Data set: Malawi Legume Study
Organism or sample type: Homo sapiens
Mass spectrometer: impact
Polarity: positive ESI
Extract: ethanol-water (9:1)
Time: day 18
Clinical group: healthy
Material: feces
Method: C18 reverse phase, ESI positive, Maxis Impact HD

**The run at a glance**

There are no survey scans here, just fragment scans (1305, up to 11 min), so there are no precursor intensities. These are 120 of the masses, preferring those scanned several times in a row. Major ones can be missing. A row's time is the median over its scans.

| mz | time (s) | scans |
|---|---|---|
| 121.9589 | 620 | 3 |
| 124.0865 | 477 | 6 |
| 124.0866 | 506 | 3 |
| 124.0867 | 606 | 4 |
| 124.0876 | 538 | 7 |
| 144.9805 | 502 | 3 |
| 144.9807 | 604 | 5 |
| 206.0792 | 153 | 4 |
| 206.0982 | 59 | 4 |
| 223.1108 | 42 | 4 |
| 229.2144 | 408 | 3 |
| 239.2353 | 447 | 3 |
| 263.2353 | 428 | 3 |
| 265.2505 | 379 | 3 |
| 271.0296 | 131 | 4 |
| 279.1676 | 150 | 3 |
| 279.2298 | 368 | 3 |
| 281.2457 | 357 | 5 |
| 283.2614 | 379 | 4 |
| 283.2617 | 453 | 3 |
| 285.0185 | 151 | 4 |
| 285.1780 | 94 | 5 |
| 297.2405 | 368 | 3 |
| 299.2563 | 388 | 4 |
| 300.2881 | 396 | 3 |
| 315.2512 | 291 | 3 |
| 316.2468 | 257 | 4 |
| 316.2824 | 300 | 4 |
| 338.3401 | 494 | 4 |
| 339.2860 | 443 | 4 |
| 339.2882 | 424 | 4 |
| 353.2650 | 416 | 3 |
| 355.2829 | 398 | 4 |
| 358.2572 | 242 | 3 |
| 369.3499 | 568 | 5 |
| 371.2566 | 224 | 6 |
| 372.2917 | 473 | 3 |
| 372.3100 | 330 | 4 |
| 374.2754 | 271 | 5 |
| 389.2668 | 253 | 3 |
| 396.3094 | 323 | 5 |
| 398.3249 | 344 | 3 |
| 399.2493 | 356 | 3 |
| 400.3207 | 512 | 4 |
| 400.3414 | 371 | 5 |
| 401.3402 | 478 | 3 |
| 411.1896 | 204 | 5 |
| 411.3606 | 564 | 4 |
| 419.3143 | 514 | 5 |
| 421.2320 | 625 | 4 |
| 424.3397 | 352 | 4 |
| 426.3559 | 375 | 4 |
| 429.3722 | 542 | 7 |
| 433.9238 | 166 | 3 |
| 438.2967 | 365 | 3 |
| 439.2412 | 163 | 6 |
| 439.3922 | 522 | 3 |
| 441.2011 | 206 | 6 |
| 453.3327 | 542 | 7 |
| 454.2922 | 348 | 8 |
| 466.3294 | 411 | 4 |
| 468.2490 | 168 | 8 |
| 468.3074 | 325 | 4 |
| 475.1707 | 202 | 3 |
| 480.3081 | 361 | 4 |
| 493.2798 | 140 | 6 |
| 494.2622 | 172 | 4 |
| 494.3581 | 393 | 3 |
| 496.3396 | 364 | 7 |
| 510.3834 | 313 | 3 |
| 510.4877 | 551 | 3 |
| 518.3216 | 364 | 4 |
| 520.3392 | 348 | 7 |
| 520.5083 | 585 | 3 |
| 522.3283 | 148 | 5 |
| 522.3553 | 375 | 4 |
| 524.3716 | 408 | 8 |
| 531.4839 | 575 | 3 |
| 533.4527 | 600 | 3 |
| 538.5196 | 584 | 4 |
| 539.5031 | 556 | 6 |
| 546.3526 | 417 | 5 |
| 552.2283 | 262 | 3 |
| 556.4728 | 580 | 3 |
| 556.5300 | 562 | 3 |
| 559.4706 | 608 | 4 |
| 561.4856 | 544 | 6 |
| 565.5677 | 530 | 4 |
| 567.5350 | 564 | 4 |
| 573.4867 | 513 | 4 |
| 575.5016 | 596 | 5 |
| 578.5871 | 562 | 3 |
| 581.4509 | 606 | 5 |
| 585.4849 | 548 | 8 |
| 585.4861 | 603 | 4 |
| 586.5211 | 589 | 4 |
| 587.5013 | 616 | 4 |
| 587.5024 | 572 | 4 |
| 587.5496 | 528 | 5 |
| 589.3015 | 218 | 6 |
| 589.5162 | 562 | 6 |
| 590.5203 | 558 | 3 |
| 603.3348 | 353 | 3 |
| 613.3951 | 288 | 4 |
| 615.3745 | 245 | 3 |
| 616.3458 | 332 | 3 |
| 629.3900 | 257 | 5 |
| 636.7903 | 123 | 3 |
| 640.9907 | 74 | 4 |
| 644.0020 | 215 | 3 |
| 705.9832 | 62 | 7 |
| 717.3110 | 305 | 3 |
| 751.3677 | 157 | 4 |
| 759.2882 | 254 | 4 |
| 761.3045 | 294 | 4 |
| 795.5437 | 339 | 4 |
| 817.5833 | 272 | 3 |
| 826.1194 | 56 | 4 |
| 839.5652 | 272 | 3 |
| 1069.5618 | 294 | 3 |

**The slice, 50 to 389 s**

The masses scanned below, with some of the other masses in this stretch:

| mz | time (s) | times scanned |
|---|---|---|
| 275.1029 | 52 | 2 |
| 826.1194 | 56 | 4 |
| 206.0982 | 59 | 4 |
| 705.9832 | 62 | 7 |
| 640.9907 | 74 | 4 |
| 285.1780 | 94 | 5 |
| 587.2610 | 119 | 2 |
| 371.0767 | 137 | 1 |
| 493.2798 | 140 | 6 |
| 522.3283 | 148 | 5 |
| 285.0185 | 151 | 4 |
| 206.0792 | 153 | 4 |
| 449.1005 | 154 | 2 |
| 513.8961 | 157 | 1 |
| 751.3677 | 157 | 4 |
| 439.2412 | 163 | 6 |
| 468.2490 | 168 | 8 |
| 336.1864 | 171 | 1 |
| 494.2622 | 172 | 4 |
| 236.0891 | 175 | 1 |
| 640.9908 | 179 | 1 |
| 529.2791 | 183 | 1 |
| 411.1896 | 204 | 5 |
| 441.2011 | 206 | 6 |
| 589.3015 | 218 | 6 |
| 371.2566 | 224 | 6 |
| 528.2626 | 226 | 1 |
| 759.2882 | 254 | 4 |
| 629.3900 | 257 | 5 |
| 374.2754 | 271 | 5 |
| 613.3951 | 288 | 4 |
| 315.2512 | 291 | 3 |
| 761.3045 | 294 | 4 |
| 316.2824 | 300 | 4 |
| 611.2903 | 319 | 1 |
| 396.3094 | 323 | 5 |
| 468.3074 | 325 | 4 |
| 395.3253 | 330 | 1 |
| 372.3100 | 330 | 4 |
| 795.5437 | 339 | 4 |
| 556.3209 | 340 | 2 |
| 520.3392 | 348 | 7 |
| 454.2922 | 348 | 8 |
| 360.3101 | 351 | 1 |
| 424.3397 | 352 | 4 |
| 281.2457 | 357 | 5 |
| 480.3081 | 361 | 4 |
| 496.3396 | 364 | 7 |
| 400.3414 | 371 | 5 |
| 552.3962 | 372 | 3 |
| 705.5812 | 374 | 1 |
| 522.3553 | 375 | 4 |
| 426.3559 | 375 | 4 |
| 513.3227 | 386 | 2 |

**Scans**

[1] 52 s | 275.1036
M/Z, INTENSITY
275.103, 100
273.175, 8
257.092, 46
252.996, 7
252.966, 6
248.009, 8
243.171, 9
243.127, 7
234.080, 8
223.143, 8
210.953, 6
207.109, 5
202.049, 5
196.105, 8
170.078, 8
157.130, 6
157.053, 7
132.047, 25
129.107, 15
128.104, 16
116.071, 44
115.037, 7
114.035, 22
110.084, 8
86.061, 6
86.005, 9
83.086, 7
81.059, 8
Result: Losses from the precursor: H2O to 257.092. Fragments with one fitting formula: 116.071 C5H10NO2+, 83.086 C6H11+. No confident formula. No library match.

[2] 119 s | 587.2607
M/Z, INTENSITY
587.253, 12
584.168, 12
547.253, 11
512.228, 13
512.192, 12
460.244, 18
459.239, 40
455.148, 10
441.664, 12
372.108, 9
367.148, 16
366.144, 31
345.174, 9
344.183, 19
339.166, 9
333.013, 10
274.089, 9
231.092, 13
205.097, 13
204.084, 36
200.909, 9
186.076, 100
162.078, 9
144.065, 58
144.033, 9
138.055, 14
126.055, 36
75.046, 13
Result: Losses from the precursor: C2H5NO2 to 512.228. Fragments with one fitting formula: 144.065 C6H10NO3+. No confident formula. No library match.

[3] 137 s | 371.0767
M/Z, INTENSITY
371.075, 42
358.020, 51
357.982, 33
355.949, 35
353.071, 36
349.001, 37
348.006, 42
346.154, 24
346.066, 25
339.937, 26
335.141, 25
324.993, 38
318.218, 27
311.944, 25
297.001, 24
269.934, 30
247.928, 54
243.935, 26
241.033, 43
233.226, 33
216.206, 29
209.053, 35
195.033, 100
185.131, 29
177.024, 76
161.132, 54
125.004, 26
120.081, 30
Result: Best ion formula, uncertain: C19H16ClN2O4+. This scan alone may not settle the call. Some main peaks are unassigned, so the spectrum may be mixed.

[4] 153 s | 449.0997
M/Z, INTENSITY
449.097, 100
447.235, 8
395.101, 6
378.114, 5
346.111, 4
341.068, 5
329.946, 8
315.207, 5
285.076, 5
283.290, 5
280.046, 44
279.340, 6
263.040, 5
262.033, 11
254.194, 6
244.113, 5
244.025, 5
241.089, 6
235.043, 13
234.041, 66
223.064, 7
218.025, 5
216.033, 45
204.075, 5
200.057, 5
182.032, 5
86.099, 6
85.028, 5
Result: Fragments with one fitting formula: 85.028 C4H5O2+. Tentative formulas, best first: C23H17N2O8+, score 0.22. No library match.

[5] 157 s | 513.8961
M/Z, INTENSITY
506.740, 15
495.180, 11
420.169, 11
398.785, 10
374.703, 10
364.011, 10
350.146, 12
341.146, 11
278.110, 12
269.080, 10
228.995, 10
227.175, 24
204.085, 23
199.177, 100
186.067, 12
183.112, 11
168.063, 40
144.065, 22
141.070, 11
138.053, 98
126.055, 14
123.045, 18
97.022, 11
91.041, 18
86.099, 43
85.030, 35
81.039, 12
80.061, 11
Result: Fragments with one fitting formula: 144.065 C6H10NO3+, 141.070 C11H9+. No confident formula. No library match.

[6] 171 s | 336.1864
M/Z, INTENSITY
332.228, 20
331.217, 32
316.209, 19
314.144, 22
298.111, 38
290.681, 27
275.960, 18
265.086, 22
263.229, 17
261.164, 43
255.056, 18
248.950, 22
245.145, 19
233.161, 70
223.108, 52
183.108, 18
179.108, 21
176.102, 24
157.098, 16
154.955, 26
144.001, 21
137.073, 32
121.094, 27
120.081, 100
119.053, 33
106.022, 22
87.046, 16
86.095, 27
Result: Fragments with one fitting formula: 120.081 C8H10N+, 86.095 C5H12N+. No confident formula. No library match.

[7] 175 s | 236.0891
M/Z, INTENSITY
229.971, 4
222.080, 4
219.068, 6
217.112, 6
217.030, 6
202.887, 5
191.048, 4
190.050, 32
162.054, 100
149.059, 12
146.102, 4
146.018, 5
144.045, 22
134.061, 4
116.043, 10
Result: Best ion formula, uncertain: C10H15NNaO4+. Confidence 0.75.
Peaks:
- 162.054: C9H8NO2+
- 149.059: C9H9O2+
- 144.045: C9H6NO+

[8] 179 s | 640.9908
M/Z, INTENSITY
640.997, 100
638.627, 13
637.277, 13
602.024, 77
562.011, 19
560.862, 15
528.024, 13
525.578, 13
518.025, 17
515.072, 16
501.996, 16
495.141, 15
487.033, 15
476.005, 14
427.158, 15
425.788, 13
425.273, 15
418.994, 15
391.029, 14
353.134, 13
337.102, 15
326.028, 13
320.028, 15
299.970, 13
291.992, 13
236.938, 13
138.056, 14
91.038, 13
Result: Fragments with one fitting formula: 138.056 C7H8NO2+, 91.038 C3H7O3+. No confident formula. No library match.

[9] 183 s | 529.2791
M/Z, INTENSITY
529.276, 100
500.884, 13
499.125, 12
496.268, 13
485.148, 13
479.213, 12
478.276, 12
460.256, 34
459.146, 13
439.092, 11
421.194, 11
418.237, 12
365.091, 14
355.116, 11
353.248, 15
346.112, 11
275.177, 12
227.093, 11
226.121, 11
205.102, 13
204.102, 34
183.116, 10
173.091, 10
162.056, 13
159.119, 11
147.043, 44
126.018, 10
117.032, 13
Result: Losses from the precursor: C6H8O6 to 353.248. Fragments with one fitting formula: 126.018 C5H4NO3+. No confident formula. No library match.

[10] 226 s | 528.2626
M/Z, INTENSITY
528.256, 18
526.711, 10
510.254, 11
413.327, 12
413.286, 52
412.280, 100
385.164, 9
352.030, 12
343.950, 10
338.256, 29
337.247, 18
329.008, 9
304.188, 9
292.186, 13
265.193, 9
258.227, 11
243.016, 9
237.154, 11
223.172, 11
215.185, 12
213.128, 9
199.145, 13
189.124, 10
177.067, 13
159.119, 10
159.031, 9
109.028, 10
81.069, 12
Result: Best ion formula, uncertain: C26H42NO8S+. Confidence 0.80. Likely class: Steroids and steroid derivatives.
Peaks:
- 528.256: C26H42NO8S+ precursor
- 510.254: C26H40NO7S+ (H2O lost)
- 413.286: C23H41O6+ (C3HNO2S lost)
- 385.164: C19H29O6S+ (C7H13NO2 lost)
- 265.193: C20H25+
- 243.016: C6H11O8S+
- 213.128: C15H17O+
- 159.119: C9H19S+
- 109.028: C6H5O2+
- 81.069: C6H9+

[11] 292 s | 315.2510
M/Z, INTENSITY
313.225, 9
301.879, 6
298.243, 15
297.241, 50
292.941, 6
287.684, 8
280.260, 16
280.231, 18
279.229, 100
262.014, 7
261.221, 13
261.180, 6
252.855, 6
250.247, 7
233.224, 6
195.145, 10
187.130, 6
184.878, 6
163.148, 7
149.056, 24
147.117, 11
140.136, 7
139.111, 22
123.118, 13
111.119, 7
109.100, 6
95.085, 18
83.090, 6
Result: C18H35O4+; most likely C18H34O4 as [M+H]+. No structure assigned. This scan alone may not settle the call. Confidence 0.71.
Peaks:
- 297.241: C18H33O3+ (H2O lost)
- 279.229: C18H31O2+ (2 H2O lost)
- 261.221: C18H29O+ (3 H2O lost)
- 233.224: C17H29+
- 163.148: C12H19+
- 147.117: C11H15+
- 139.111: C9H15O+ (C9H20O3 lost)
- 95.085: C7H11+

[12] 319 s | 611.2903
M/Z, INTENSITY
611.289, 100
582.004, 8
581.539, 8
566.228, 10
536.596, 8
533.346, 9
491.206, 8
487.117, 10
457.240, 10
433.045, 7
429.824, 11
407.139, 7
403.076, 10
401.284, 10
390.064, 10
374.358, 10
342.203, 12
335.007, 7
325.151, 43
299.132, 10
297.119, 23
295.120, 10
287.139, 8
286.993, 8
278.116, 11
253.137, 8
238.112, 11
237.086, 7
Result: Best ion formula, uncertain: C35H39N4O6+. This scan alone may not settle the call. Confidence 0.76.
Structure candidates for C35H38N4O6 [M+H]+, most likely first:
- 6% CC=CC1=CN2C(=O)c3cc(OC)c(OCCCOc4cc5c(cc4OC)C(=O)N4C=C(C=CC)CC4CN5)cc3N=CC2C1
- 6% CC=CC1=CN2C(=O)c3cc(OC)c(OCCCOc4cc5c(cc4C)C(=O)N4C=C(C=CC)CC4C(O)N5)cc3N=CC2C1
- 88% none of these
Peaks:
- 611.289: C35H39N4O6+ precursor
- 566.228: C33H32N3O6+ (C2H7N lost)
- 491.206: C30H27N4O3+ (C5H12O3 lost)
- 407.139: C26H19N2O3+
- 325.151: C14H21N4O5+
- 297.119: C12H17N4O5+
- 287.139: C16H19N2O3+
- 278.116: C18H16NO2+
- 253.137: C9H21N2O6+
- 237.086: C11H13N2O4+

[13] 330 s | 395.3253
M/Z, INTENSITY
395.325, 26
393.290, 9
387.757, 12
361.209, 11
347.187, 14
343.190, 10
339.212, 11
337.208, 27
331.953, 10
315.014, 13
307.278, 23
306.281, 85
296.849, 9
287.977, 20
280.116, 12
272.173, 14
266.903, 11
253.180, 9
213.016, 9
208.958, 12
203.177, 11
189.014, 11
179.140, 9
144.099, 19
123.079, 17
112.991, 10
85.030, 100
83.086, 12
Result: Best ion formula, uncertain: C23H43N2O3+. This scan alone may not settle the call. Some main peaks are unassigned, so the spectrum may be mixed.

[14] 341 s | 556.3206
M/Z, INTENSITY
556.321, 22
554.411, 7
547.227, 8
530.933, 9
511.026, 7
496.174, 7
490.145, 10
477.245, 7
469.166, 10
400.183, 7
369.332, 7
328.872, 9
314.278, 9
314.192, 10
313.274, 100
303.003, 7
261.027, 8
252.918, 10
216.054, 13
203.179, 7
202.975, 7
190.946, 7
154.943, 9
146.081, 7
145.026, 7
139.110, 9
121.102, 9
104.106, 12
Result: Fragments with one fitting formula: 146.081 C6H12NO3+, 121.102 C9H13+, 104.106 C5H14NO+. No confident formula. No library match.

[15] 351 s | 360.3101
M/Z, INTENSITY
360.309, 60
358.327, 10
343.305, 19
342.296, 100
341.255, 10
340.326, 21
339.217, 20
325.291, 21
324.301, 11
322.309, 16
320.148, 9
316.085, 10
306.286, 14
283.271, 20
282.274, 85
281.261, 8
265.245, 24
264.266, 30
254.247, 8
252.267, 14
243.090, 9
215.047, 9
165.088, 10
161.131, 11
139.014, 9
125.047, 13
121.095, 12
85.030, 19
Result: Best ion formula, uncertain: C20H42NO4+.

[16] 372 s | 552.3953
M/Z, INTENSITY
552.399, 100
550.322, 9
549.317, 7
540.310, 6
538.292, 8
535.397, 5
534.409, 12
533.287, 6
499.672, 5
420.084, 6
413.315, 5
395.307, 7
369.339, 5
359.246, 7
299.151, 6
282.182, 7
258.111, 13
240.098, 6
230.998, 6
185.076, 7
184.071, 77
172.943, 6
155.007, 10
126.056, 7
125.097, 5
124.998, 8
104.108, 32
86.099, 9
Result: Fragments with one fitting formula: 126.056 C6H8NO2+, 125.097 C8H13O+. No confident formula. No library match.

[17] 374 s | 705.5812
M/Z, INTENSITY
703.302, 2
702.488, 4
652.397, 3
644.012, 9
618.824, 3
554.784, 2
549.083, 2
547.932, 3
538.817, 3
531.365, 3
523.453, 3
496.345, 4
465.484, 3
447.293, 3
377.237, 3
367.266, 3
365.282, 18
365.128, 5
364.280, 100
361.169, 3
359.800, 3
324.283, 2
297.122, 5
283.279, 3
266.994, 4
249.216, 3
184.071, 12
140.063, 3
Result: Best ion formula, uncertain: C40H78N2NaO6+. This scan alone may not settle the call. Confidence 0.70.
Peaks:
- 364.280: C20H39NNaO3+

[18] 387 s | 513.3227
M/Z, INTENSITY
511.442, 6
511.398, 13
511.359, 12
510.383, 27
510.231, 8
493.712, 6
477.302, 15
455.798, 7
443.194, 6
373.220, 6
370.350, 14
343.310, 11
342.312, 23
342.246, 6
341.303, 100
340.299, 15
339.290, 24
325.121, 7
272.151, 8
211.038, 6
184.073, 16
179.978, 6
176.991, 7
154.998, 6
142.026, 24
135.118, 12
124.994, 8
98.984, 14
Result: Losses from the precursor: 2 H2O to 477.302. No confident formula. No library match.

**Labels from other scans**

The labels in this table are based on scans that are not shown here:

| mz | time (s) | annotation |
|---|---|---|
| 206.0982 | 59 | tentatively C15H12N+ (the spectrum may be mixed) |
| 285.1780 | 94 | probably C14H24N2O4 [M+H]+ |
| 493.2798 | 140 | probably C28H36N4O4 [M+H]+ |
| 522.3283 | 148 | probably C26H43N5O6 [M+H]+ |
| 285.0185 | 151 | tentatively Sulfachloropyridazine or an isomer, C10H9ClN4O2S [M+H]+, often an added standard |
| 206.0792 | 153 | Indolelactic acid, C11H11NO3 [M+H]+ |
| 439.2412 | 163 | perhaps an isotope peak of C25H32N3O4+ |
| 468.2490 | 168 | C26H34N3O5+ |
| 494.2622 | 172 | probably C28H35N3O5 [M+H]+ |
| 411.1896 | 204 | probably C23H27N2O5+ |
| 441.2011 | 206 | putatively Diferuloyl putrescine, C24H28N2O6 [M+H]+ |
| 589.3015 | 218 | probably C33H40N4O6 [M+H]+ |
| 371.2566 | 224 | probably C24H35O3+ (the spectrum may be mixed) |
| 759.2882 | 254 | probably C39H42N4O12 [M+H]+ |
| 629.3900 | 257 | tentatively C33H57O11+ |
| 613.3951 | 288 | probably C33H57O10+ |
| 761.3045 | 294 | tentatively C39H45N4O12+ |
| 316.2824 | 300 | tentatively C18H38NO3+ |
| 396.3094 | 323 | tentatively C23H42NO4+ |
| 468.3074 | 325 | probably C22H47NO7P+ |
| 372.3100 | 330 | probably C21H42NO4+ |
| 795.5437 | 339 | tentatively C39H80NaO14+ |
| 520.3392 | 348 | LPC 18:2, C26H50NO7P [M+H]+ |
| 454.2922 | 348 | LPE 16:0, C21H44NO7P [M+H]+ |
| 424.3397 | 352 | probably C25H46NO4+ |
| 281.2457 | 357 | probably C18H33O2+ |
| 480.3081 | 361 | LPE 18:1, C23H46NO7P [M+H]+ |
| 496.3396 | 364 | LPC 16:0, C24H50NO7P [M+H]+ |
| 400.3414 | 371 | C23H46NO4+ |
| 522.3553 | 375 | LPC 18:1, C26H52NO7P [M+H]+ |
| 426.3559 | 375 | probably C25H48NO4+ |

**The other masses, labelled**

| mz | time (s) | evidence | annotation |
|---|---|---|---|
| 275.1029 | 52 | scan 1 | unassigned |
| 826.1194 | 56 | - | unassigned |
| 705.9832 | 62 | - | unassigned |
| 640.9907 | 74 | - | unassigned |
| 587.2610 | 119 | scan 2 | unassigned |
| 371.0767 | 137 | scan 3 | tentatively C19H16ClN2O4+ (the spectrum may be mixed) |
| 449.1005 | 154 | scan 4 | unassigned |
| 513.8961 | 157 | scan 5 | unassigned |
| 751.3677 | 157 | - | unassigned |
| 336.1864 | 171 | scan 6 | unassigned |
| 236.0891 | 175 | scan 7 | tentatively C10H15NNaO4+ |
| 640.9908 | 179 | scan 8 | unassigned |
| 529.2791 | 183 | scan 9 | unassigned |
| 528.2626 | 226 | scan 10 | tentatively C26H42NO8S+ |
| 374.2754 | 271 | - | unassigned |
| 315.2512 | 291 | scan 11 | probably C18H34O4 [M+H]+ |
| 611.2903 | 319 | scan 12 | tentatively C35H39N4O6+ |
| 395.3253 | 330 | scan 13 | tentatively C23H43N2O3+ (the spectrum may be mixed) |
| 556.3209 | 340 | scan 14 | unassigned |
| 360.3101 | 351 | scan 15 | tentatively C20H42NO4+ |
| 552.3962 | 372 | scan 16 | unassigned |
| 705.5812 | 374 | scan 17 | tentatively C40H78N2NaO6+ |
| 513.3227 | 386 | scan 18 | unassigned |